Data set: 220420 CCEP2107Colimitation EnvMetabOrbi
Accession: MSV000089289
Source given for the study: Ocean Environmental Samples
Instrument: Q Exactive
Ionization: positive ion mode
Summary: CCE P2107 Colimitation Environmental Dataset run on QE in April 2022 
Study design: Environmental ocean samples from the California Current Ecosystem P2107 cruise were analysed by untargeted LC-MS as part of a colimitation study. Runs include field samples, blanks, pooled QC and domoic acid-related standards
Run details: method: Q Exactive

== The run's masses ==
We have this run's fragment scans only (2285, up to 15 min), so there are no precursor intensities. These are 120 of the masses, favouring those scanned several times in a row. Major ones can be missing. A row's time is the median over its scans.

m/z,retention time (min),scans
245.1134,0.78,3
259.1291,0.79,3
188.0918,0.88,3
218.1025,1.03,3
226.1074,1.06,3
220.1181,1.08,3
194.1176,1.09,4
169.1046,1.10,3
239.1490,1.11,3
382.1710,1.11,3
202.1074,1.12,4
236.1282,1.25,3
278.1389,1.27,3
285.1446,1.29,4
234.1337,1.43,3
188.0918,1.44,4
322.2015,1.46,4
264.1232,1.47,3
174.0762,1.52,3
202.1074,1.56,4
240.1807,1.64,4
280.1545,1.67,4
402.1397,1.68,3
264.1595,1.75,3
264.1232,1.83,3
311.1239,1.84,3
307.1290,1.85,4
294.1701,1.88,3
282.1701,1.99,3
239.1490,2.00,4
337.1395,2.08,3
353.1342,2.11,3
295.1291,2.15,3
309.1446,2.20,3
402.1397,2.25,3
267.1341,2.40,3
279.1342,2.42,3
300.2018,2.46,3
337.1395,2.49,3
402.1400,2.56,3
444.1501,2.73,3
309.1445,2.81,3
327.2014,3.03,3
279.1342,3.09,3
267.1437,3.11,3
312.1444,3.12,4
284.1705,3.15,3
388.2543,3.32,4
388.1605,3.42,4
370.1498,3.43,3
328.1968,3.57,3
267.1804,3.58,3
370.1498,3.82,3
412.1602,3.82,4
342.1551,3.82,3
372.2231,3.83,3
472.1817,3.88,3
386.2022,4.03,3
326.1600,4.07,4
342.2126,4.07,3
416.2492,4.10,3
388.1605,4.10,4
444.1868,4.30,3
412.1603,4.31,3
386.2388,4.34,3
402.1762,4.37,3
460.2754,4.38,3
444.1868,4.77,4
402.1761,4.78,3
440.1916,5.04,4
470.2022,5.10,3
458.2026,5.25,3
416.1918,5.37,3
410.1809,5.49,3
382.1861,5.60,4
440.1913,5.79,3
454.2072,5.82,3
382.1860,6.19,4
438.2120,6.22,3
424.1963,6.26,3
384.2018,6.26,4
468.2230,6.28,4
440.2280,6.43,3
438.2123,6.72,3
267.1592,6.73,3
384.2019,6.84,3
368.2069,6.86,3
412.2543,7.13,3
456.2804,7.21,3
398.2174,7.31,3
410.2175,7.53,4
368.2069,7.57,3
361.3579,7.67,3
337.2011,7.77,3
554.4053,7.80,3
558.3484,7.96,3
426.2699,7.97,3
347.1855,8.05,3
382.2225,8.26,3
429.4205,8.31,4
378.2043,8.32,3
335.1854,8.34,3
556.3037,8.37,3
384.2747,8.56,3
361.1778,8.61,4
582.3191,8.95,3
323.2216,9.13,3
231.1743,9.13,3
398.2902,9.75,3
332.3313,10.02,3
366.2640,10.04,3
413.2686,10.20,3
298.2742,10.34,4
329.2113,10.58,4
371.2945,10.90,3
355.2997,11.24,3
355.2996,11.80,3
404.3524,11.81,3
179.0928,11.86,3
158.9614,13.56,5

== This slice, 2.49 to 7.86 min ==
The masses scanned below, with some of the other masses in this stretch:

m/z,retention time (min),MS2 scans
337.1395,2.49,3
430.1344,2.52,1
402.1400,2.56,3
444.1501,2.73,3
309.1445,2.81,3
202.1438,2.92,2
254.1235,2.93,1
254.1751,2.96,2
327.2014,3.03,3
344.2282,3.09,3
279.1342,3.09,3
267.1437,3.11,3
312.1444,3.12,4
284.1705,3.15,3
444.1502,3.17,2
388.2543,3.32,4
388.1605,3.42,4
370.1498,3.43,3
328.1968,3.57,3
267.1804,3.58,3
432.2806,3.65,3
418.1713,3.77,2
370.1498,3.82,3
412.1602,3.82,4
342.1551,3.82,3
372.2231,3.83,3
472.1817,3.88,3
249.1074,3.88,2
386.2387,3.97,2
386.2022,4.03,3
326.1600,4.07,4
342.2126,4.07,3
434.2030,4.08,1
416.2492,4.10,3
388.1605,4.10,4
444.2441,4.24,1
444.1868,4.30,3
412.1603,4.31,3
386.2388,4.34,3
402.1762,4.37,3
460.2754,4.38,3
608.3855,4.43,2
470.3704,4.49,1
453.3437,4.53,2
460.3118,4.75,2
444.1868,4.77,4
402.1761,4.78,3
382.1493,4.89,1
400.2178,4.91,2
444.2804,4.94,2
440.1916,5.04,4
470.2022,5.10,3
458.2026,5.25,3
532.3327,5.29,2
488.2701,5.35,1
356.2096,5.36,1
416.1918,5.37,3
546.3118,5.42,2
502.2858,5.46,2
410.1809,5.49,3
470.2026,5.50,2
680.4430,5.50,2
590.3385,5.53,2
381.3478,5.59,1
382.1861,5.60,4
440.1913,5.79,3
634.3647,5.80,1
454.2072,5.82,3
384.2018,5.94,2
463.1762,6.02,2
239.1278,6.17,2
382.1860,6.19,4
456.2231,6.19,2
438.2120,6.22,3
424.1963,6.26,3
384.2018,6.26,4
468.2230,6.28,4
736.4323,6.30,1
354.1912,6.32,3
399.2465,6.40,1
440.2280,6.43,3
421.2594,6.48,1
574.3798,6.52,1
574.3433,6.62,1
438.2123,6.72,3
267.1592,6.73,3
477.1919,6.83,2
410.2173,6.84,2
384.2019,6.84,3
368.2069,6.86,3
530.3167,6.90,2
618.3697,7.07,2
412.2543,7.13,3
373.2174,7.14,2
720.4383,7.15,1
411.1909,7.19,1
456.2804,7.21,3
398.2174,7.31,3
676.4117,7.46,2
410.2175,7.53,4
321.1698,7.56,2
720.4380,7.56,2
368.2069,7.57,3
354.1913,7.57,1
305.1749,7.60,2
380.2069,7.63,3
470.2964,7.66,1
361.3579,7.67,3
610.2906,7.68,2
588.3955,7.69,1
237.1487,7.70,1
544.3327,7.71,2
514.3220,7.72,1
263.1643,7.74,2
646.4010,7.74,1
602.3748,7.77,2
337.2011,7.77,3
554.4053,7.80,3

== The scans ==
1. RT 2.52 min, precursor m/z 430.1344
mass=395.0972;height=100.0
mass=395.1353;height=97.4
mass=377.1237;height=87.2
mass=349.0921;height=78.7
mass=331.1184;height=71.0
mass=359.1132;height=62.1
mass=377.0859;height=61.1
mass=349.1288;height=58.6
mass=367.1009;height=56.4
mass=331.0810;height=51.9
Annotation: The ion is C18H24NO11+. Estimated probability 0.98.
Annotated peaks: 395.0972 C18H19O10+ | 377.0859 C18H17O9+ | 349.0921 C17H17O8+ | 331.0810 C17H15O7+

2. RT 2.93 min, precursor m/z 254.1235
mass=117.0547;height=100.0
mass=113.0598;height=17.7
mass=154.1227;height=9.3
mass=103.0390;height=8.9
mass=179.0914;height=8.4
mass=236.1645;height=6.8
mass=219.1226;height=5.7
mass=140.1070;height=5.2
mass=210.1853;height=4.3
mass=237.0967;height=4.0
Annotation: Ion C9H20NO7+, likely [M+NH4]+ of C9H16O7; structure open. Estimated probability 0.94. Class: Carboxylic acids and derivatives.
Annotated peaks: 179.0914 C7H15O5+ | 117.0547 C5H9O3+ | 113.0598 C6H9O2+ | 103.0390 C4H7O3+

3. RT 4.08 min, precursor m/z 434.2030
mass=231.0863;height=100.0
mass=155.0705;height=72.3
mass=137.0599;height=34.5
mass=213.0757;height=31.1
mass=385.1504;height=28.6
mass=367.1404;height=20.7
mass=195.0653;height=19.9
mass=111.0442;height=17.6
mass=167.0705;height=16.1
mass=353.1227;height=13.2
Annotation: Ion C19H32NO10+, likely [M+NH4]+ of C19H28O10; structure open. Estimated probability 0.90.
Annotated peaks: 385.1504 C18H25O9+ | 353.1227 C17H21O8+ | 231.0863 C10H15O6+ | 213.0757 C10H13O5+ | 195.0653 C10H11O4+ | 167.0705 C9H11O3+ | 155.0705 C8H11O3+ | 137.0599 C8H9O2+ | 111.0442 C6H7O2+

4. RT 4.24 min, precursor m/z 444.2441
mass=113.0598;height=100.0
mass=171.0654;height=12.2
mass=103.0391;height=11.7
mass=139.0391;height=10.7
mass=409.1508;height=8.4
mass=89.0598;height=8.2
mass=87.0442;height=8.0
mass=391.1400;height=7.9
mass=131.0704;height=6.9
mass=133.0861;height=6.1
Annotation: Ion C18H38NO11+, likely [M+NH4]+ of C18H34O11; structure open. Estimated probability 0.94.
Annotated peaks: 171.0654 C8H11O4+ | 139.0391 C7H7O3+ | 133.0861 C6H13O3+ | 131.0704 C6H11O3+ | 113.0598 C6H9O2+ | 103.0391 C4H7O3+ | 89.0598 C4H9O2+ | 87.0442 C4H7O2+

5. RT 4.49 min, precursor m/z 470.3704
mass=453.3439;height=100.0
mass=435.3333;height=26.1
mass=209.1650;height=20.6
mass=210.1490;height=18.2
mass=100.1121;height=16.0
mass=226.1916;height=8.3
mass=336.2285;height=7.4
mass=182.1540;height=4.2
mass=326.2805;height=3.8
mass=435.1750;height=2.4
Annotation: [M+NH4]+ of C24H44N4O4; best candidate, uncertain: O=C1CCCCC(=O)NCCCCCCNC(=O)CCCCC(=O)NCCCCCCN1. Estimated probability 0.68. Class: Lactams.
Candidates for C24H44N4O4 [M+NH4]+, with the chance of each: O=C1CCCCC(=O)NCCCCCCNC(=O)CCCCC(=O)NCCCCCCN1 (0.68) | something else (0.32)
Annotated peaks: 453.3439 C24H45N4O4+ | 435.3333 C24H43N4O3+ | 226.1916 C12H24N3O+ | 210.1490 C12H20NO2+ | 209.1650 C12H21N2O+ | 182.1540 C11H20NO+ | 100.1121 C6H14N+

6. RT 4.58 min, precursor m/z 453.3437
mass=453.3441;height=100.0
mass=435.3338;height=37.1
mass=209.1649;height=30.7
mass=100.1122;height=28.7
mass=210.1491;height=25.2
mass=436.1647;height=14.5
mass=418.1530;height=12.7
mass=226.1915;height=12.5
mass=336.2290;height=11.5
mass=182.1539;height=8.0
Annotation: Elutes with scan 5, and the two masses fit one molecule, C24H44N4O4, as [M+NH4]+ there and [M+H]+ here. That would make the ion C24H45N4O4+.
Annotated peaks: 453.3441 precursor | 435.3338 C24H43N4O3+ | 336.2290 C18H30N3O3+ | 226.1915 C12H24N3O+ | 210.1491 C12H20NO2+ | 209.1649 C12H21N2O+ | 182.1539 C11H20NO+ | 100.1122 C6H14N+

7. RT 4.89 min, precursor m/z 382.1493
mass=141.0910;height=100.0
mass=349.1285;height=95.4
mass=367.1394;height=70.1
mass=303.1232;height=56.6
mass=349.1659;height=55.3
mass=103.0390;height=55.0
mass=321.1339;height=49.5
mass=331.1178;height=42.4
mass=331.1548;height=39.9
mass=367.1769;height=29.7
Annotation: Probably not a sample metabolite as such: calcium adduct ion, CaC13H27N4O5Na+. Estimated probability 0.69.

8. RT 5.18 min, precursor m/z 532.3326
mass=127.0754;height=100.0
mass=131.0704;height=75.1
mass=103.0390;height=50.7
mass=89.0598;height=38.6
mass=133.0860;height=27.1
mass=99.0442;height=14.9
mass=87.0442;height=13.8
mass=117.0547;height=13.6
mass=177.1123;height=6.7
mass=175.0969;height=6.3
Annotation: Ion C23H50NO12+, likely [M+NH4]+ of C23H46O12; structure open. Estimated probability 0.96.
Annotated peaks: 177.1123 C8H17O4+ | 175.0969 C8H15O4+ | 133.0860 C6H13O3+ | 131.0704 C6H11O3+ | 127.0754 C7H11O2+ | 117.0547 C5H9O3+ | 103.0390 C4H7O3+ | 99.0442 C5H7O2+ | 89.0598 C4H9O2+ | 87.0442 C4H7O2+

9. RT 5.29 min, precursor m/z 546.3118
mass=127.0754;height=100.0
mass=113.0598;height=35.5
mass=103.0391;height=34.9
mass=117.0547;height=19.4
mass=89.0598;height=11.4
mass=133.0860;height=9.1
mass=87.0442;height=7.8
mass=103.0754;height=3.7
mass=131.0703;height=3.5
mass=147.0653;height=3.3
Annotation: Ion C23H48NO13+, likely [M+NH4]+ of C23H44O13; structure open. Estimated probability 0.98.
Annotated peaks: 133.0860 C6H13O3+ | 127.0754 C7H11O2+ | 117.0547 C5H9O3+ | 113.0598 C6H9O2+ | 103.0391 C4H7O3+ | 89.0598 C4H9O2+ | 87.0442 C4H7O2+

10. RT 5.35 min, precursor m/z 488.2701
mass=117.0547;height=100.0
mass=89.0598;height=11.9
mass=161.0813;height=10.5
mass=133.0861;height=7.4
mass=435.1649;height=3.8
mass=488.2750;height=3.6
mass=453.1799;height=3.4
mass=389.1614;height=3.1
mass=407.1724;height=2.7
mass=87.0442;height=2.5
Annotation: Ion C20H42NO12+, likely [M+NH4]+ of C20H38O12; structure open. Estimated probability 0.92. Class: Carboxylic acids and derivatives.
Annotated peaks: 488.2750 precursor | 161.0813 C7H13O4+ | 133.0861 C6H13O3+ | 117.0547 C5H9O3+ | 89.0598 C4H9O2+

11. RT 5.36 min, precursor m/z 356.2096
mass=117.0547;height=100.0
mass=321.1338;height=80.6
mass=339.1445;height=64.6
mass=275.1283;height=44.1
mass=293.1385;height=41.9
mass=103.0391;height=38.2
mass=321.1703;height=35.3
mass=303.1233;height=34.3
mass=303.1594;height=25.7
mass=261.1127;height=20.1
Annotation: Small ions: 117.0547 C5H9O3+, 103.0391 C4H7O3+. Formula: undetermined. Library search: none.

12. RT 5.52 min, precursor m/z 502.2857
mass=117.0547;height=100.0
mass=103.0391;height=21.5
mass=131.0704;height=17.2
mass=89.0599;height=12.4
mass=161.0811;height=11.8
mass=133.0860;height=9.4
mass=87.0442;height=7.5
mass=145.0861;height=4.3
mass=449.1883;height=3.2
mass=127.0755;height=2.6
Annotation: Ion C21H44NO12+, likely [M+NH4]+ of C21H40O12; structure open. Estimated probability 0.93. Class: Carboxylic acids and derivatives.
Candidates for C21H40O12 [M+NH4]+, with the chance of each: COC(=O)CCOCCOCCOCCOCCOCCOCCOCCOCC(=O)OC (0.12) | CCOC(=O)COCCOCCOCCOCCOCCOCCOCCOCC(=O)OC (in silico) (0.11) | COC(=O)CCOCCOCCOCCOCCOCCOCCOCCOCCC(=O)O (0.06) | CCOC(=O)CCOCCOCCOCCOCCOCCOCCOCCOCC(=O)O (0.04) | something else (0.67)
Annotated peaks: 161.0811 C7H13O4+ | 145.0861 C7H13O3+ | 133.0860 C6H13O3+ | 131.0704 C6H11O3+ | 117.0547 C5H9O3+ | 103.0391 C4H7O3+ | 89.0599 C4H9O2+ | 87.0442 C4H7O2+

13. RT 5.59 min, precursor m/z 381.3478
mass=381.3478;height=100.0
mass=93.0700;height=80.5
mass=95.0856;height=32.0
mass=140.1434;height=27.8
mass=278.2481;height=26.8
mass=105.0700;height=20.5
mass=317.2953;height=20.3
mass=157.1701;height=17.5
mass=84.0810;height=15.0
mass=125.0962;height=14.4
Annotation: Best ion formula, uncertain: C23H45N2O2+. Estimated probability 0.86.
Annotated peaks: 381.3478 precursor | 317.2953 C21H37N2+ | 278.2481 C18H32NO+ | 157.1701 C9H21N2+ | 140.1434 C9H18N+ | 125.0962 C8H13O+ | 105.0700 C8H9+ | 95.0856 C7H11+ | 93.0700 C7H9+ | 84.0810 C5H10N+

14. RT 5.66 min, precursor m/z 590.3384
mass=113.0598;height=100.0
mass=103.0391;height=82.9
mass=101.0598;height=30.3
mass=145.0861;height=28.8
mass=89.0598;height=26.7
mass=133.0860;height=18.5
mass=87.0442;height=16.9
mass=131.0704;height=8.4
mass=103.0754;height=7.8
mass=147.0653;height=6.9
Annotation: Ion C25H52NO14+, likely [M+NH4]+ of C25H48O14; structure open. Estimated probability 0.97. Class: Carboxylic acids and derivatives.
Annotated peaks: 147.0653 C6H11O4+ | 145.0861 C7H13O3+ | 133.0860 C6H13O3+ | 131.0704 C6H11O3+ | 113.0598 C6H9O2+ | 103.0754 C5H11O2+ | 103.0391 C4H7O3+ | 101.0598 C5H9O2+ | 89.0598 C4H9O2+ | 87.0442 C4H7O2+

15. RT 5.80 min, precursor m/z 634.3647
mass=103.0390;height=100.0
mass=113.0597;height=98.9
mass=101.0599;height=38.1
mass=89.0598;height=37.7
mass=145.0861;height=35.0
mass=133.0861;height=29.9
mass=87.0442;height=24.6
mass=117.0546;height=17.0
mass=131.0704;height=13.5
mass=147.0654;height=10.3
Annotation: Ion C27H56NO15+, likely [M+NH4]+ of C27H52O15; structure open. Estimated probability 0.97. Class: Carboxylic acids and derivatives.
Candidates for C27H52O15 [M+NH4]+, with the chance of each: CCOC(=O)CCOCCOCCOCCOCCOCCOCCOCCOCCOCCOCCOCC(=O)O (0.15) | COC(=O)CCOCCOCCOCCOCCOCCOCCOCCOCCOCCOCCOCC(=O)OC (0.06) | something else (0.79)
Annotated peaks: 147.0654 C6H11O4+ | 145.0861 C7H13O3+ | 133.0861 C6H13O3+ | 131.0704 C6H11O3+ | 117.0546 C5H9O3+ | 113.0597 C6H9O2+ | 103.0390 C4H7O3+ | 101.0599 C5H9O2+ | 89.0598 C4H9O2+ | 87.0442 C4H7O2+

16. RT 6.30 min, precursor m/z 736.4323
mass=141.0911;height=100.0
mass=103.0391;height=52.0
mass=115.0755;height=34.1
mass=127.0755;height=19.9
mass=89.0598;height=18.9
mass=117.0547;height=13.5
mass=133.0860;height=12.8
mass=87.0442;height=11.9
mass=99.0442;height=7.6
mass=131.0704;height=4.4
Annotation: Small ions: 141.0911 C8H13O2+, 133.0860 C6H13O3+, 127.0755 C7H11O2+, 117.0547 C5H9O3+, 115.0755 C6H11O2+, 103.0391 C4H7O3+, 99.0442 C5H7O2+, 89.0598 C4H9O2+, 87.0442 C4H7O2+. Possible markers: 89.0598 (polyethylene glycol unit). Tentative formulas, best first: C32H66NO17+, score 0.42. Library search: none.

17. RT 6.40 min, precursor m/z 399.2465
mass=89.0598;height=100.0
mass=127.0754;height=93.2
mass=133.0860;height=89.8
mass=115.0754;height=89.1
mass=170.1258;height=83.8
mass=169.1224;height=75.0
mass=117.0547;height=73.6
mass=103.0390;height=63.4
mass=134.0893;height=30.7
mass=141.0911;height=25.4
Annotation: Small ions: 169.1224 C10H17O2+, 141.0911 C8H13O2+, 133.0860 C6H13O3+, 127.0754 C7H11O2+, 117.0547 C5H9O3+, 115.0754 C6H11O2+, 103.0390 C4H7O3+, 89.0598 C4H9O2+. Possible markers: 133.0860 (polyethylene glycol unit), 89.0598 (polyethylene glycol unit). Formula: undetermined. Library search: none.

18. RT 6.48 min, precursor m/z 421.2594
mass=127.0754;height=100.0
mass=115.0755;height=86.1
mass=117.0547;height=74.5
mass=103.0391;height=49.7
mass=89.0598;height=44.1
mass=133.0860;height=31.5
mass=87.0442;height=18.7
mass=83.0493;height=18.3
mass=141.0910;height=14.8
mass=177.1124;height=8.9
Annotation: Small ions: 141.0910 C8H13O2+, 133.0860 C6H13O3+, 127.0754 C7H11O2+, 117.0547 C5H9O3+, 115.0755 C6H11O2+, 103.0391 C4H7O3+, 89.0598 C4H9O2+, 87.0442 C4H7O2+, 83.0493 C5H7O+. Possible markers: 133.0860 (polyethylene glycol unit), 89.0598 (polyethylene glycol unit). Tentative formulas, best first: C24H37O6+, score 0.39. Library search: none.

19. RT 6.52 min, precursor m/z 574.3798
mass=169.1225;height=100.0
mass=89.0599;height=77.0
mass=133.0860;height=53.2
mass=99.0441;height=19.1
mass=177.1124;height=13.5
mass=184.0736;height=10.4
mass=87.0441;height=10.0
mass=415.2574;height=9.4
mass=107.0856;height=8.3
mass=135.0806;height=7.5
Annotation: Best ion formula, uncertain: C26H56NO12+. The call may need more than this one scan. Estimated probability 0.62.
Annotated peaks: 177.1124 C8H17O4+ | 169.1225 C10H17O2+ | 135.0806 C9H11O+ | 133.0860 C6H13O3+ | 107.0856 C8H11+ | 99.0441 C5H7O2+ | 89.0599 C4H9O2+ | 87.0441 C4H7O2+

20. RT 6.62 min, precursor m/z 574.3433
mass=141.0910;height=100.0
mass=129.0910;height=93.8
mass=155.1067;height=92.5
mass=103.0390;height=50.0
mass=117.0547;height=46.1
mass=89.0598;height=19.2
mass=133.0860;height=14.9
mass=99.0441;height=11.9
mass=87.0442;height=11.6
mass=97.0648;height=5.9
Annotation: Ion C25H52NO13+, likely [M+NH4]+ of C25H48O13; structure open. Estimated probability 0.92. Class: Carboxylic acids and derivatives. This scan alone may not settle the call.
Candidates for C25H48O13 [M+NH4]+, with the chance of each: COC(=O)COCCOCCOCCOCCOCCOCCOCCOCCOCC(=O)OC(C)(C)C (0.10) | something else (0.90)
Annotated peaks: 155.1067 C9H15O2+ | 141.0910 C8H13O2+ | 133.0860 C6H13O3+ | 129.0910 C7H13O2+ | 117.0547 C5H9O3+ | 103.0390 C4H7O3+ | 99.0441 C5H7O2+ | 97.0648 C6H9O+ | 89.0598 C4H9O2+ | 87.0442 C4H7O2+

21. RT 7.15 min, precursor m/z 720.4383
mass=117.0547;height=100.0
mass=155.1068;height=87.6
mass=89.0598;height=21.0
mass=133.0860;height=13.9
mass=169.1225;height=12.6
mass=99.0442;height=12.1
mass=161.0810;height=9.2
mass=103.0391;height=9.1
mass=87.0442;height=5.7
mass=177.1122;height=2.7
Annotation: Best ion formula, uncertain: C32H66NO16+. The call may need more than this one scan. Estimated probability 0.50.
Annotated peaks: 169.1225 C10H17O2+ | 161.0810 C7H13O4+ | 155.1068 C9H15O2+ | 133.0860 C6H13O3+ | 117.0547 C5H9O3+ | 103.0391 C4H7O3+ | 99.0442 C5H7O2+ | 89.0598 C4H9O2+ | 87.0442 C4H7O2+

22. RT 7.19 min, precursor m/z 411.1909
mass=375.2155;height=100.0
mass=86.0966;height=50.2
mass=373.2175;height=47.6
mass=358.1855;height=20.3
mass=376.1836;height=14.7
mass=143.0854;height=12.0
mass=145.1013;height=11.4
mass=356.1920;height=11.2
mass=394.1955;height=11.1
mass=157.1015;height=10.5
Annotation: Precursor loses HCl to 375.2155. Small ions: 157.1015 C12H13+, 145.1013 C11H13+, 143.0854 C11H11+, 86.0966 C5H12N+. Possible markers: 86.0966 (leucine or isoleucine immonium). Formula: undetermined. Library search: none.

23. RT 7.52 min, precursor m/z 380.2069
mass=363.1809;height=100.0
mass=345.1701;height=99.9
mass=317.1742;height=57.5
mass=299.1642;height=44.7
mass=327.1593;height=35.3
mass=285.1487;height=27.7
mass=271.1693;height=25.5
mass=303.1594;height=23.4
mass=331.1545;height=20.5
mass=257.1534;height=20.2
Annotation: Ion C20H30NO6+, likely [M+NH4]+ of C20H26O6; structure open. Estimated probability 0.98.
Annotated peaks: 363.1809 C20H27O6+ | 345.1701 C20H25O5+ | 331.1545 C19H23O5+ | 327.1593 C20H23O4+ | 317.1742 C19H25O4+ | 303.1594 C18H23O4+ | 299.1642 C19H23O3+ | 285.1487 C18H21O3+ | 271.1693 C18H23O2+ | 257.1534 C17H21O2+

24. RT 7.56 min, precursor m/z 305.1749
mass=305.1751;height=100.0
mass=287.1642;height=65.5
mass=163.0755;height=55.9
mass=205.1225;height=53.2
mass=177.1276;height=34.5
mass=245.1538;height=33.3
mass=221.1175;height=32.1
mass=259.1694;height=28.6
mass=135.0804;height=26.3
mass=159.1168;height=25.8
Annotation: The ion is C18H25O4+. Estimated probability 1.00.
Annotated peaks: 305.1751 precursor | 287.1642 C18H23O3+ | 259.1694 C17H23O2+ | 245.1538 C16H21O2+ | 221.1175 C13H17O3+ | 205.1225 C13H17O2+ | 177.1276 C12H17O+ | 163.0755 C10H11O2+ | 159.1168 C12H15+ | 135.0804 C9H11O+

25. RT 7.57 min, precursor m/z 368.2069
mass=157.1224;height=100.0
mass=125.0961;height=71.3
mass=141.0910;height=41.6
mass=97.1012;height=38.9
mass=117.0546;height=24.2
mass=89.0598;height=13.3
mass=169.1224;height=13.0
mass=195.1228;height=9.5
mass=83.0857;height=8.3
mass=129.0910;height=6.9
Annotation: Ion C19H30NO6+, likely [M+NH4]+ of C19H26O6; structure open. Estimated probability 0.99.
Annotated peaks: 195.1228 C8H19O5+ | 169.1224 C10H17O2+ | 157.1224 C9H17O2+ | 141.0910 C8H13O2+ | 129.0910 C7H13O2+ | 125.0961 C8H13O+ | 117.0546 C5H9O3+ | 97.1012 C7H13+ | 89.0598 C4H9O2+ | 83.0857 C6H11+

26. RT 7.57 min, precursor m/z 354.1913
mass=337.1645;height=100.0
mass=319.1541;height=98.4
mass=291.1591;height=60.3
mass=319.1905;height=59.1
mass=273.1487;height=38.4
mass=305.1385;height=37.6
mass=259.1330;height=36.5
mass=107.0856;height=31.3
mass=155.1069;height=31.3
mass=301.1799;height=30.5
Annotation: Ion C18H28NO6+, likely [M+NH4]+ of C18H24O6; structure open. Estimated probability 0.96.
Annotated peaks: 337.1645 C18H25O6+ | 319.1541 C18H23O5+ | 305.1385 C17H21O5+ | 291.1591 C17H23O4+ | 273.1487 C17H21O3+ | 259.1330 C16H19O3+ | 155.1069 C9H15O2+ | 107.0856 C8H11+

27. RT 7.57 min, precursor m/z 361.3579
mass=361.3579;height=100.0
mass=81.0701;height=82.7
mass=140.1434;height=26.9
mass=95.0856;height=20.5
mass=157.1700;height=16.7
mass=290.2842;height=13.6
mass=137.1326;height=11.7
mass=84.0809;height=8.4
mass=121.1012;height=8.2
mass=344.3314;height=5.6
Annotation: Ion C24H45N2+, likely [M+H]+ of C24H44N2; structure open. Estimated probability 0.97.
Candidates for C24H44N2 [M+H]+, with the chance of each: CC(C)=CCCC(C)=CCCC(C)=CCN(CC=C(C)C)CCCCN (in silico) (0.21) | something else (0.79)
Annotated peaks: 361.3579 precursor | 344.3314 C24H42N+ | 290.2842 C20H36N+ | 157.1700 C9H21N2+ | 140.1434 C9H18N+ | 137.1326 C10H17+ | 121.1012 C9H13+ | 95.0856 C7H11+ | 84.0809 C5H10N+ | 81.0701 C6H9+

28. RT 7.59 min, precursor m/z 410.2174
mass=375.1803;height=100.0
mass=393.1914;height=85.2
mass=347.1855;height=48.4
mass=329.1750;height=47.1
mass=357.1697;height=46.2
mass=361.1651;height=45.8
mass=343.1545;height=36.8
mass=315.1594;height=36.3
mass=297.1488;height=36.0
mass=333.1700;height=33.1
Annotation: Ion C21H32NO7+, likely [M+NH4]+ of C21H28O7; structure open. Estimated probability 0.97.
Annotated peaks: 393.1914 C21H29O7+ | 375.1803 C21H27O6+ | 361.1651 C20H25O6+ | 357.1697 C21H25O5+ | 347.1855 C20H27O5+ | 343.1545 C20H23O5+ | 333.1700 C19H25O5+ | 329.1750 C20H25O4+ | 315.1594 C19H23O4+ | 297.1488 C19H21O3+

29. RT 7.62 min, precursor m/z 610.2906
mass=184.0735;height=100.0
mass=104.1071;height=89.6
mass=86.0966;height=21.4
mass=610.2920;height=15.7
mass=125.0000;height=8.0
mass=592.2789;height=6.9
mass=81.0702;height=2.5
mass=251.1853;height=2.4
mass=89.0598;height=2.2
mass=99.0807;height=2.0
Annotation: Level 4: C27H49NO10P2 | [M+H]+.
Annotated peaks: 610.2920 precursor | 592.2789 C27H48NO9P2+ | 184.0735 C5H15NO4P+ | 125.0000 C2H6O4P+ | 104.1071 C5H14NO+ | 86.0966 C5H12N+

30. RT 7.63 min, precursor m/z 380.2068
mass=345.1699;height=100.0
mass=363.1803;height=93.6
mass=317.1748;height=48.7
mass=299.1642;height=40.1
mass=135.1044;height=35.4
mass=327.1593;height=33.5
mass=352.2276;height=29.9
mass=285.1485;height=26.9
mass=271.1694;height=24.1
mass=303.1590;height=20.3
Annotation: The ion is C20H30NO6+. Estimated probability 1.00.
Annotated peaks: 363.1803 C20H27O6+ | 345.1699 C20H25O5+ | 327.1593 C20H23O4+ | 317.1748 C19H25O4+ | 303.1590 C18H23O4+ | 299.1642 C19H23O3+ | 285.1485 C18H21O3+ | 271.1694 C18H23O2+

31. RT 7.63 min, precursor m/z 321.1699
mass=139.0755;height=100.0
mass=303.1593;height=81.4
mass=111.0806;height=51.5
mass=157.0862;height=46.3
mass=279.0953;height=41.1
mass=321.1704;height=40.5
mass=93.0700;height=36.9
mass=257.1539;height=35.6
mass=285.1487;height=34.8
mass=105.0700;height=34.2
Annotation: The ion is C18H25O5+. Estimated probability 1.00.
Annotated peaks: 321.1704 precursor | 303.1593 C18H23O4+ | 285.1487 C18H21O3+ | 257.1539 C17H21O2+ | 157.0862 C8H13O3+ | 139.0755 C8H11O2+ | 111.0806 C7H11O+ | 105.0700 C8H9+ | 93.0700 C7H9+

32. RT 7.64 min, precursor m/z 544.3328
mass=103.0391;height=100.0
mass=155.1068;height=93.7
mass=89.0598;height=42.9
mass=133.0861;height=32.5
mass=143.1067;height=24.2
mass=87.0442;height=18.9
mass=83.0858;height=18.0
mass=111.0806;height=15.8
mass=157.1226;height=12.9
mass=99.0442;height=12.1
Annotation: Ion C24H50NO12+, likely [M+NH4]+ of C24H46O12; structure open. Estimated probability 0.99. Class: Carboxylic acids and derivatives.
Annotated peaks: 157.1226 C9H17O2+ | 155.1068 C9H15O2+ | 143.1067 C8H15O2+ | 133.0861 C6H13O3+ | 111.0806 C7H11O+ | 103.0391 C4H7O3+ | 99.0442 C5H7O2+ | 89.0598 C4H9O2+ | 87.0442 C4H7O2+ | 83.0858 C6H11+

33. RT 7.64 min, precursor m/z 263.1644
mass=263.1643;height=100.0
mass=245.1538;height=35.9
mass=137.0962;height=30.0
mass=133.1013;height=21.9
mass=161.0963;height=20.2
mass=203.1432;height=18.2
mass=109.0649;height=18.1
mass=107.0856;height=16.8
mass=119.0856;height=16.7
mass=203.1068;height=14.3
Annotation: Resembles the [M+H]+ spectrum of Damsin (C=C1C(=O)OC2C1CCC(C)C1CCC(=O)C12C, m/z 249.1485); the precursor differs by +CH2. So [M+H]+ of C16H22O3. Treat the relationship as a lead only.
Annotated peaks: 263.1643 precursor | 245.1538 C16H21O2+ | 203.1432 C14H19O+ | 203.1068 C13H15O2+ | 161.0963 C11H13O+ | 137.0962 C9H13O+ | 133.1013 C10H13+ | 119.0856 C9H11+ | 109.0649 C7H9O+ | 107.0856 C8H11+

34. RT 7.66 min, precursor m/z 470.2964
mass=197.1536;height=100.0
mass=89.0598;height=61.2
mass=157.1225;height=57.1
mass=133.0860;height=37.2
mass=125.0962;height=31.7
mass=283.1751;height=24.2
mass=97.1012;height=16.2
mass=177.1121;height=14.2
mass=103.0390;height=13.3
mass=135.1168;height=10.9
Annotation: Ion C21H44NO10+, likely [M+NH4]+ of C21H40O10; structure open. Estimated probability 0.97.
Annotated peaks: 283.1751 C12H27O7+ | 197.1536 C12H21O2+ | 177.1121 C8H17O4+ | 157.1225 C9H17O2+ | 135.1168 C10H15+ | 133.0860 C6H13O3+ | 125.0962 C8H13O+ | 103.0390 C4H7O3+ | 97.1012 C7H13+ | 89.0598 C4H9O2+

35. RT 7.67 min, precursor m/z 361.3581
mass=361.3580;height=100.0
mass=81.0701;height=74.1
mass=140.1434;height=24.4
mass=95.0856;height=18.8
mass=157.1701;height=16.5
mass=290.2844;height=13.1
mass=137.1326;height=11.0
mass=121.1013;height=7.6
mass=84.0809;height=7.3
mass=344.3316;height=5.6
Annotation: Ion C24H45N2+, likely [M+H]+ of C24H44N2; structure open. Estimated probability 0.97.
Candidates for C24H44N2 [M+H]+, with the chance of each: CC(C)=CCCC(C)=CCCC(C)=CCN(CC=C(C)C)CCCCN (in silico) (0.21) | something else (0.79)
Annotated peaks: 361.3580 precursor | 344.3316 C24H42N+ | 290.2844 C20H36N+ | 157.1701 C9H21N2+ | 140.1434 C9H18N+ | 137.1326 C10H17+ | 121.1013 C9H13+ | 95.0856 C7H11+ | 84.0809 C5H10N+ | 81.0701 C6H9+

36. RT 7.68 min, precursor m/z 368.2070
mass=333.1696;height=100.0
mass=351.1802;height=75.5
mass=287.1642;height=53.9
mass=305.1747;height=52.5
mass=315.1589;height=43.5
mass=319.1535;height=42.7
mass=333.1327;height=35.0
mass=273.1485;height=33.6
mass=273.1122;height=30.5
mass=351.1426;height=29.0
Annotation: Ion C19H30NO6+, likely [M+NH4]+ of C19H26O6; structure open. Estimated probability 0.97.
Annotated peaks: 351.1802 C19H27O6+ | 333.1696 C19H25O5+ | 319.1535 C18H23O5+ | 315.1589 C19H23O4+ | 305.1747 C18H25O4+ | 287.1642 C18H23O3+ | 273.1485 C17H21O3+ | 273.1122 C16H17O4+

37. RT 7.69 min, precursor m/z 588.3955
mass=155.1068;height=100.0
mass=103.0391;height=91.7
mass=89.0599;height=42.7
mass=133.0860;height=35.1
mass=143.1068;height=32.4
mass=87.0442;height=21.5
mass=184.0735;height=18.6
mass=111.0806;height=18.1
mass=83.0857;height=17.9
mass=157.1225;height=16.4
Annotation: Ion C27H58NO12+, likely [M+NH4]+ of C27H54O12; structure open. Estimated probability 0.98.
Annotated peaks: 157.1225 C9H17O2+ | 155.1068 C9H15O2+ | 143.1068 C8H15O2+ | 133.0860 C6H13O3+ | 111.0806 C7H11O+ | 103.0391 C4H7O3+ | 89.0599 C4H9O2+ | 87.0442 C4H7O2+ | 83.0857 C6H11+

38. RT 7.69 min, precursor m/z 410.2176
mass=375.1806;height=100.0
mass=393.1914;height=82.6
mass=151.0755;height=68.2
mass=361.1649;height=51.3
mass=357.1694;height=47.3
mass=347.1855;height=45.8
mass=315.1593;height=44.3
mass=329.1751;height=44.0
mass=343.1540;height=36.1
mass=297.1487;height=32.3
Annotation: Ion C21H32NO7+, likely [M+NH4]+ of C21H28O7; structure open. Estimated probability 0.98.
Annotated peaks: 393.1914 C21H29O7+ | 375.1806 C21H27O6+ | 361.1649 C20H25O6+ | 357.1694 C21H25O5+ | 347.1855 C20H27O5+ | 343.1540 C20H23O5+ | 329.1751 C20H25O4+ | 315.1593 C19H23O4+ | 297.1487 C19H21O3+ | 151.0755 C9H11O2+

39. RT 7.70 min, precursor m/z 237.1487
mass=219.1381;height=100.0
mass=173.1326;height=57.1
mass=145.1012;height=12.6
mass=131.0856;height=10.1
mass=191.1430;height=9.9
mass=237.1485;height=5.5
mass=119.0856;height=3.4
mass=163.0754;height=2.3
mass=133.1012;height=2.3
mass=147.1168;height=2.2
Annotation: Ion C14H21O3+, likely [M+H]+ of C14H20O3; structure open. Estimated probability 0.97.
Annotated peaks: 237.1485 precursor | 219.1381 C14H19O2+ | 191.1430 C13H19O+ | 173.1326 C13H17+ | 145.1012 C11H13+ | 131.0856 C10H11+

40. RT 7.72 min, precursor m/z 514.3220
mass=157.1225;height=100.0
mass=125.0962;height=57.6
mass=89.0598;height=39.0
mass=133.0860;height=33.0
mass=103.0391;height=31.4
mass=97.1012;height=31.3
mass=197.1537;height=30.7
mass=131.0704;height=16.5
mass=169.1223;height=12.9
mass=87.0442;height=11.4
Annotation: Ion C23H48NO11+, likely [M+NH4]+ of C23H44O11; structure open. Estimated probability 0.98. Class: Carboxylic acids and derivatives.
Annotated peaks: 197.1537 C12H21O2+ | 169.1223 C10H17O2+ | 157.1225 C9H17O2+ | 133.0860 C6H13O3+ | 131.0704 C6H11O3+ | 125.0962 C8H13O+ | 103.0391 C4H7O3+ | 97.1012 C7H13+ | 89.0598 C4H9O2+ | 87.0442 C4H7O2+

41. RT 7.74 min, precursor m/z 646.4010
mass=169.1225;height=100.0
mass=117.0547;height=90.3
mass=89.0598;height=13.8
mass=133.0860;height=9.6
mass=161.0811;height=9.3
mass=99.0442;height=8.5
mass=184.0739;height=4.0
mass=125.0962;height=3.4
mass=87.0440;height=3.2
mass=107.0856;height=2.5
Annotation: Ion C29H60NO14+, likely [M+NH4]+ of C29H56O14; structure open. Estimated probability 0.99.
Annotated peaks: 169.1225 C10H17O2+ | 161.0811 C7H13O4+ | 133.0860 C6H13O3+ | 117.0547 C5H9O3+ | 99.0442 C5H7O2+ | 89.0598 C4H9O2+

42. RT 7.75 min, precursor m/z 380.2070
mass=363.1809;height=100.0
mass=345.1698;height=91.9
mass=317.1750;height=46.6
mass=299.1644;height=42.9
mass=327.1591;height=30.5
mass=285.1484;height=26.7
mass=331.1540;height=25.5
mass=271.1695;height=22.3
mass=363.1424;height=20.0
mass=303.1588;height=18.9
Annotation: Ion C20H30NO6+, likely [M+NH4]+ of C20H26O6; structure open. Estimated probability 0.99.
Annotated peaks: 363.1809 C20H27O6+ | 345.1698 C20H25O5+ | 331.1540 C19H23O5+ | 327.1591 C20H23O4+ | 317.1750 C19H25O4+ | 303.1588 C18H23O4+ | 299.1644 C19H23O3+ | 285.1484 C18H21O3+ | 271.1695 C18H23O2+

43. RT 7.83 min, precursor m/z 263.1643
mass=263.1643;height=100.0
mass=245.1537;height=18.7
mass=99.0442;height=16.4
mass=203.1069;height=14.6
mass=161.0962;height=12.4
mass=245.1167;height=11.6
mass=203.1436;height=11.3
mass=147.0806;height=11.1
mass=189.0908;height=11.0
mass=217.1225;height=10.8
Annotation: The ion is C16H23O3+. Estimated probability 1.00.
Annotated peaks: 263.1643 precursor | 245.1537 C16H21O2+ | 217.1225 C14H17O2+ | 203.1436 C14H19O+ | 203.1069 C13H15O2+ | 189.0908 C12H13O2+ | 161.0962 C11H13O+ | 147.0806 C10H11O+ | 99.0442 C5H7O2+

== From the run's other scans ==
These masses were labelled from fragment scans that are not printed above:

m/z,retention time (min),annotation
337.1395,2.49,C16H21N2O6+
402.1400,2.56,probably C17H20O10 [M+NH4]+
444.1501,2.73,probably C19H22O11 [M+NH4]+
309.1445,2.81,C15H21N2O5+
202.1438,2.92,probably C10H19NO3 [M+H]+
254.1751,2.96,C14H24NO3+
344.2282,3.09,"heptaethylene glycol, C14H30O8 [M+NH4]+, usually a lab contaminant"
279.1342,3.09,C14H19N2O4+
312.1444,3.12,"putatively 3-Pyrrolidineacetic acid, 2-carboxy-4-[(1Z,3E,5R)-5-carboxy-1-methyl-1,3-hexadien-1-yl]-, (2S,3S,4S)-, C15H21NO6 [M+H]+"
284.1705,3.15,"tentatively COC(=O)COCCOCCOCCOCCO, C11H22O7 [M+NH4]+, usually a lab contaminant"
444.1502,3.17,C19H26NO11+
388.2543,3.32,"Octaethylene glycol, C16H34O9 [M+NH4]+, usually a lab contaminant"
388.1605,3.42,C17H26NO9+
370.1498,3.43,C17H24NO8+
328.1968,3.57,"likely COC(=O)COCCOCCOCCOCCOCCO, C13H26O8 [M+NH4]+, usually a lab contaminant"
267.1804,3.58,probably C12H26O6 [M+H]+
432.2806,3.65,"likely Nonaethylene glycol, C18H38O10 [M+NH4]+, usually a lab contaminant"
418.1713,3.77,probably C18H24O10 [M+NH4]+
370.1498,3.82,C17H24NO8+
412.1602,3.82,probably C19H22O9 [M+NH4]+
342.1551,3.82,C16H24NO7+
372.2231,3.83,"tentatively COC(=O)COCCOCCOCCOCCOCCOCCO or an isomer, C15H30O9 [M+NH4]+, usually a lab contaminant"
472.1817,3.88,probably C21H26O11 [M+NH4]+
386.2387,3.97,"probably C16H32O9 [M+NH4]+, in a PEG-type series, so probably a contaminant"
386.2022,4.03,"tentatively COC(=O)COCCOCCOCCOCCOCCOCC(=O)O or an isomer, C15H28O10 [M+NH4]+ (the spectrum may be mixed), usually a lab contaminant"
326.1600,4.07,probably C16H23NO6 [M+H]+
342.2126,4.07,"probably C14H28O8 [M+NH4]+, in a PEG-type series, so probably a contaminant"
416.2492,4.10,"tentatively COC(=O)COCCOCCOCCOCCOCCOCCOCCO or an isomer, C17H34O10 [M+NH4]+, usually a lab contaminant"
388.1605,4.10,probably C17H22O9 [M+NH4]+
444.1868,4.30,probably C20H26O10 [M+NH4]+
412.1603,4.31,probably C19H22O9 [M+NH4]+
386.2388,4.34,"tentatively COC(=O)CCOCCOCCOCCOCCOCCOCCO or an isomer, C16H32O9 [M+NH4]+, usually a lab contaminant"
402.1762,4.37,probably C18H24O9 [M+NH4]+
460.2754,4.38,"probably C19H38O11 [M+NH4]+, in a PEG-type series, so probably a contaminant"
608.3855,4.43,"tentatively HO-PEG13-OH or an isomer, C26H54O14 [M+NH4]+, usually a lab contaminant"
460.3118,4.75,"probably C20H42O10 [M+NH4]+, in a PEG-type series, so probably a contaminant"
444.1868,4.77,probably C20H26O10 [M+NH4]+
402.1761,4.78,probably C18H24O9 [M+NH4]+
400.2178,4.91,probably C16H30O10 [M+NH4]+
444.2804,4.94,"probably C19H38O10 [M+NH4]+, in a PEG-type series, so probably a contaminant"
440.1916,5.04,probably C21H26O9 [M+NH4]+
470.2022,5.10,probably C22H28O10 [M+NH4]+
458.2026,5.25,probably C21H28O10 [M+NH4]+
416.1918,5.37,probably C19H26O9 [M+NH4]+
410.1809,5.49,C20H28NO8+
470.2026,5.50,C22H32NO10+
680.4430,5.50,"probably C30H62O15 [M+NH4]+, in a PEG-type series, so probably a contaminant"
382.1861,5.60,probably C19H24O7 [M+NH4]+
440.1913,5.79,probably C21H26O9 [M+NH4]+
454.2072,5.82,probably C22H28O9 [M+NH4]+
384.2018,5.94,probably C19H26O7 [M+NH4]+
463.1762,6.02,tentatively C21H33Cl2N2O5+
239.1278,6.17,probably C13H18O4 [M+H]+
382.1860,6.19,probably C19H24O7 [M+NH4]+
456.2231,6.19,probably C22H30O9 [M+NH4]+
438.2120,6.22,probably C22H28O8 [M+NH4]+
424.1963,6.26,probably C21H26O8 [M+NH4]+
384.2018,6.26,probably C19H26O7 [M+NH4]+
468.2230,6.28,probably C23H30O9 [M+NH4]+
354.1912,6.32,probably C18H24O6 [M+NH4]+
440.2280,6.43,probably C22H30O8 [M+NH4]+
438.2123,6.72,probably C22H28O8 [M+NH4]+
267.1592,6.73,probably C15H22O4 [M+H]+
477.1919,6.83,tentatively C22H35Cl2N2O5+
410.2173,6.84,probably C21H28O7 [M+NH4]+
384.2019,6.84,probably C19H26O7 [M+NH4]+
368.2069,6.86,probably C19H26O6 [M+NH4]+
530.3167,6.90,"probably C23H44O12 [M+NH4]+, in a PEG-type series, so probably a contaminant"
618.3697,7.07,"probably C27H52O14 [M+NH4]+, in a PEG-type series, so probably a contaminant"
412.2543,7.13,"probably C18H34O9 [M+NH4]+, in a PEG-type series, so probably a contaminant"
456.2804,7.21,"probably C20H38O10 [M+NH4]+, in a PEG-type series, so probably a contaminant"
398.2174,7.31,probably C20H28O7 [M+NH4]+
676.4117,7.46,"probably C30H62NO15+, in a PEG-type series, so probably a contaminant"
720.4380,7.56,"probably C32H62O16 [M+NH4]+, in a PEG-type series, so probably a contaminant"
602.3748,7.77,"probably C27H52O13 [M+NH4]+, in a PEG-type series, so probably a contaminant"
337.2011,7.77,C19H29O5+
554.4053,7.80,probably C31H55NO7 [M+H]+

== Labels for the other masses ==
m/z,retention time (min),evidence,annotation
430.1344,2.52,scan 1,C18H24NO11+
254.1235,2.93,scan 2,probably C9H16O7 [M+NH4]+
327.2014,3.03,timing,"probably [M+H]+ of the molecule that gives 344.2282 (heptaethylene glycol), usually a lab contaminant"
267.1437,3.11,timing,"probably [M+H]+ of the molecule that gives 284.1705 (tentatively COC(=O)COCCOCCOCCOCCO), usually a lab contaminant"
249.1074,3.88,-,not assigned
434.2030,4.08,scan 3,probably C19H28O10 [M+NH4]+
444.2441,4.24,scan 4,probably C18H34O11 [M+NH4]+
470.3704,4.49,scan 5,"tentatively O=C1CCCCC(=O)NCCCCCCNC(=O)CCCCC(=O)NCCCCCCN1, C24H44N4O4 [M+NH4]+, usually a lab contaminant"
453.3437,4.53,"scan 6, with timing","probably [M+H]+ of the molecule that gives 470.3704 (tentatively O=C1CCCCC(=O)NCCCCCCNC(=O)CCCCC(=O)NCCCCCCN1), usually a lab contaminant"
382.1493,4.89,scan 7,probably a calcium adduct ion
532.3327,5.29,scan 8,"probably C23H46O12 [M+NH4]+, in a PEG-type series, so probably a contaminant"
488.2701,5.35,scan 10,probably C20H38O12 [M+NH4]+
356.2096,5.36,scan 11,not assigned
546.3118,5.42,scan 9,"probably C23H44O13 [M+NH4]+, in a PEG-type series, so probably a contaminant"
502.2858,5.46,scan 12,"probably C21H40O12 [M+NH4]+, in a PEG-type series, so probably a contaminant"
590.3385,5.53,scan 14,"probably C25H48O14 [M+NH4]+, in a PEG-type series, so probably a contaminant"
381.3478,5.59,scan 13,tentatively C23H45N2O2+
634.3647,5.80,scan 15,"probably C27H52O15 [M+NH4]+, in a PEG-type series, so probably a contaminant"
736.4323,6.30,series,"probably a PEG-type polymer or detergent, one of a series with steps of C2H4O"
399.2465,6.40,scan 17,not assigned
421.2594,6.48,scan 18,not assigned
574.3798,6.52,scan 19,"tentatively C26H56NO12+, in a PEG-type series, so probably a contaminant"
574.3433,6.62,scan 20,"probably C25H48O13 [M+NH4]+, in a PEG-type series, so probably a contaminant"
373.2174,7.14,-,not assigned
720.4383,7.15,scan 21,"tentatively C32H66NO16+, in a PEG-type series, so probably a contaminant"
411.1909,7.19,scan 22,not assigned
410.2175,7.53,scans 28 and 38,probably C21H28O7 [M+NH4]+
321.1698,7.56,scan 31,C18H25O5+
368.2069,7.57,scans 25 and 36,probably C19H26O6 [M+NH4]+
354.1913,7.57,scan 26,probably C18H24O6 [M+NH4]+
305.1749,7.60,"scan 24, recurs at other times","C18H25O4+ (perhaps background, or a peak's tail)"
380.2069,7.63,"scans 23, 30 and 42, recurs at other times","probably C20H26O6 [M+NH4]+ (perhaps background, or a peak's tail)"
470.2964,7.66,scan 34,"probably C21H40O10 [M+NH4]+, in a PEG-type series, so probably a contaminant"
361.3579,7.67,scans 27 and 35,probably C24H44N2 [M+H]+
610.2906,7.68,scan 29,probably C27H49NO10P2 [M+H]+
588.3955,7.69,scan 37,"probably C27H54O12 [M+NH4]+, in a PEG-type series, so probably a contaminant"
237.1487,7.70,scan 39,probably C14H20O3 [M+H]+
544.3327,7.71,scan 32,"probably C24H46O12 [M+NH4]+, in a PEG-type series, so probably a contaminant"
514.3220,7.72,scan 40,"probably C23H44O11 [M+NH4]+, in a PEG-type series, so probably a contaminant"
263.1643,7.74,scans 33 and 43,probably C16H22O3 [M+H]+
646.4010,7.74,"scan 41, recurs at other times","probably C29H56O14 [M+NH4]+ (perhaps background, or a peak's tail)"

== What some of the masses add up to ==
- At 3.09 min, 2 masses probably come from one molecule, heptaethylene glycol (C14H30O8), usually a lab contaminant: 344.2282 [M+NH4]+ and 327.2014 [M+H]+.
- At 3.15 min, 2 masses probably come from one molecule, tentatively COC(=O)COCCOCCOCCOCCO (C11H22O7), usually a lab contaminant: 284.1705 [M+NH4]+ and 267.1437 [M+H]+.
- At 4.49 min, 2 masses probably come from one molecule, tentatively O=C1CCCCC(=O)NCCCCCCNC(=O)CCCCC(=O)NCCCCCCN1 (C24H44N4O4), usually a lab contaminant: 470.3704 [M+NH4]+ and 453.3437 [M+H]+.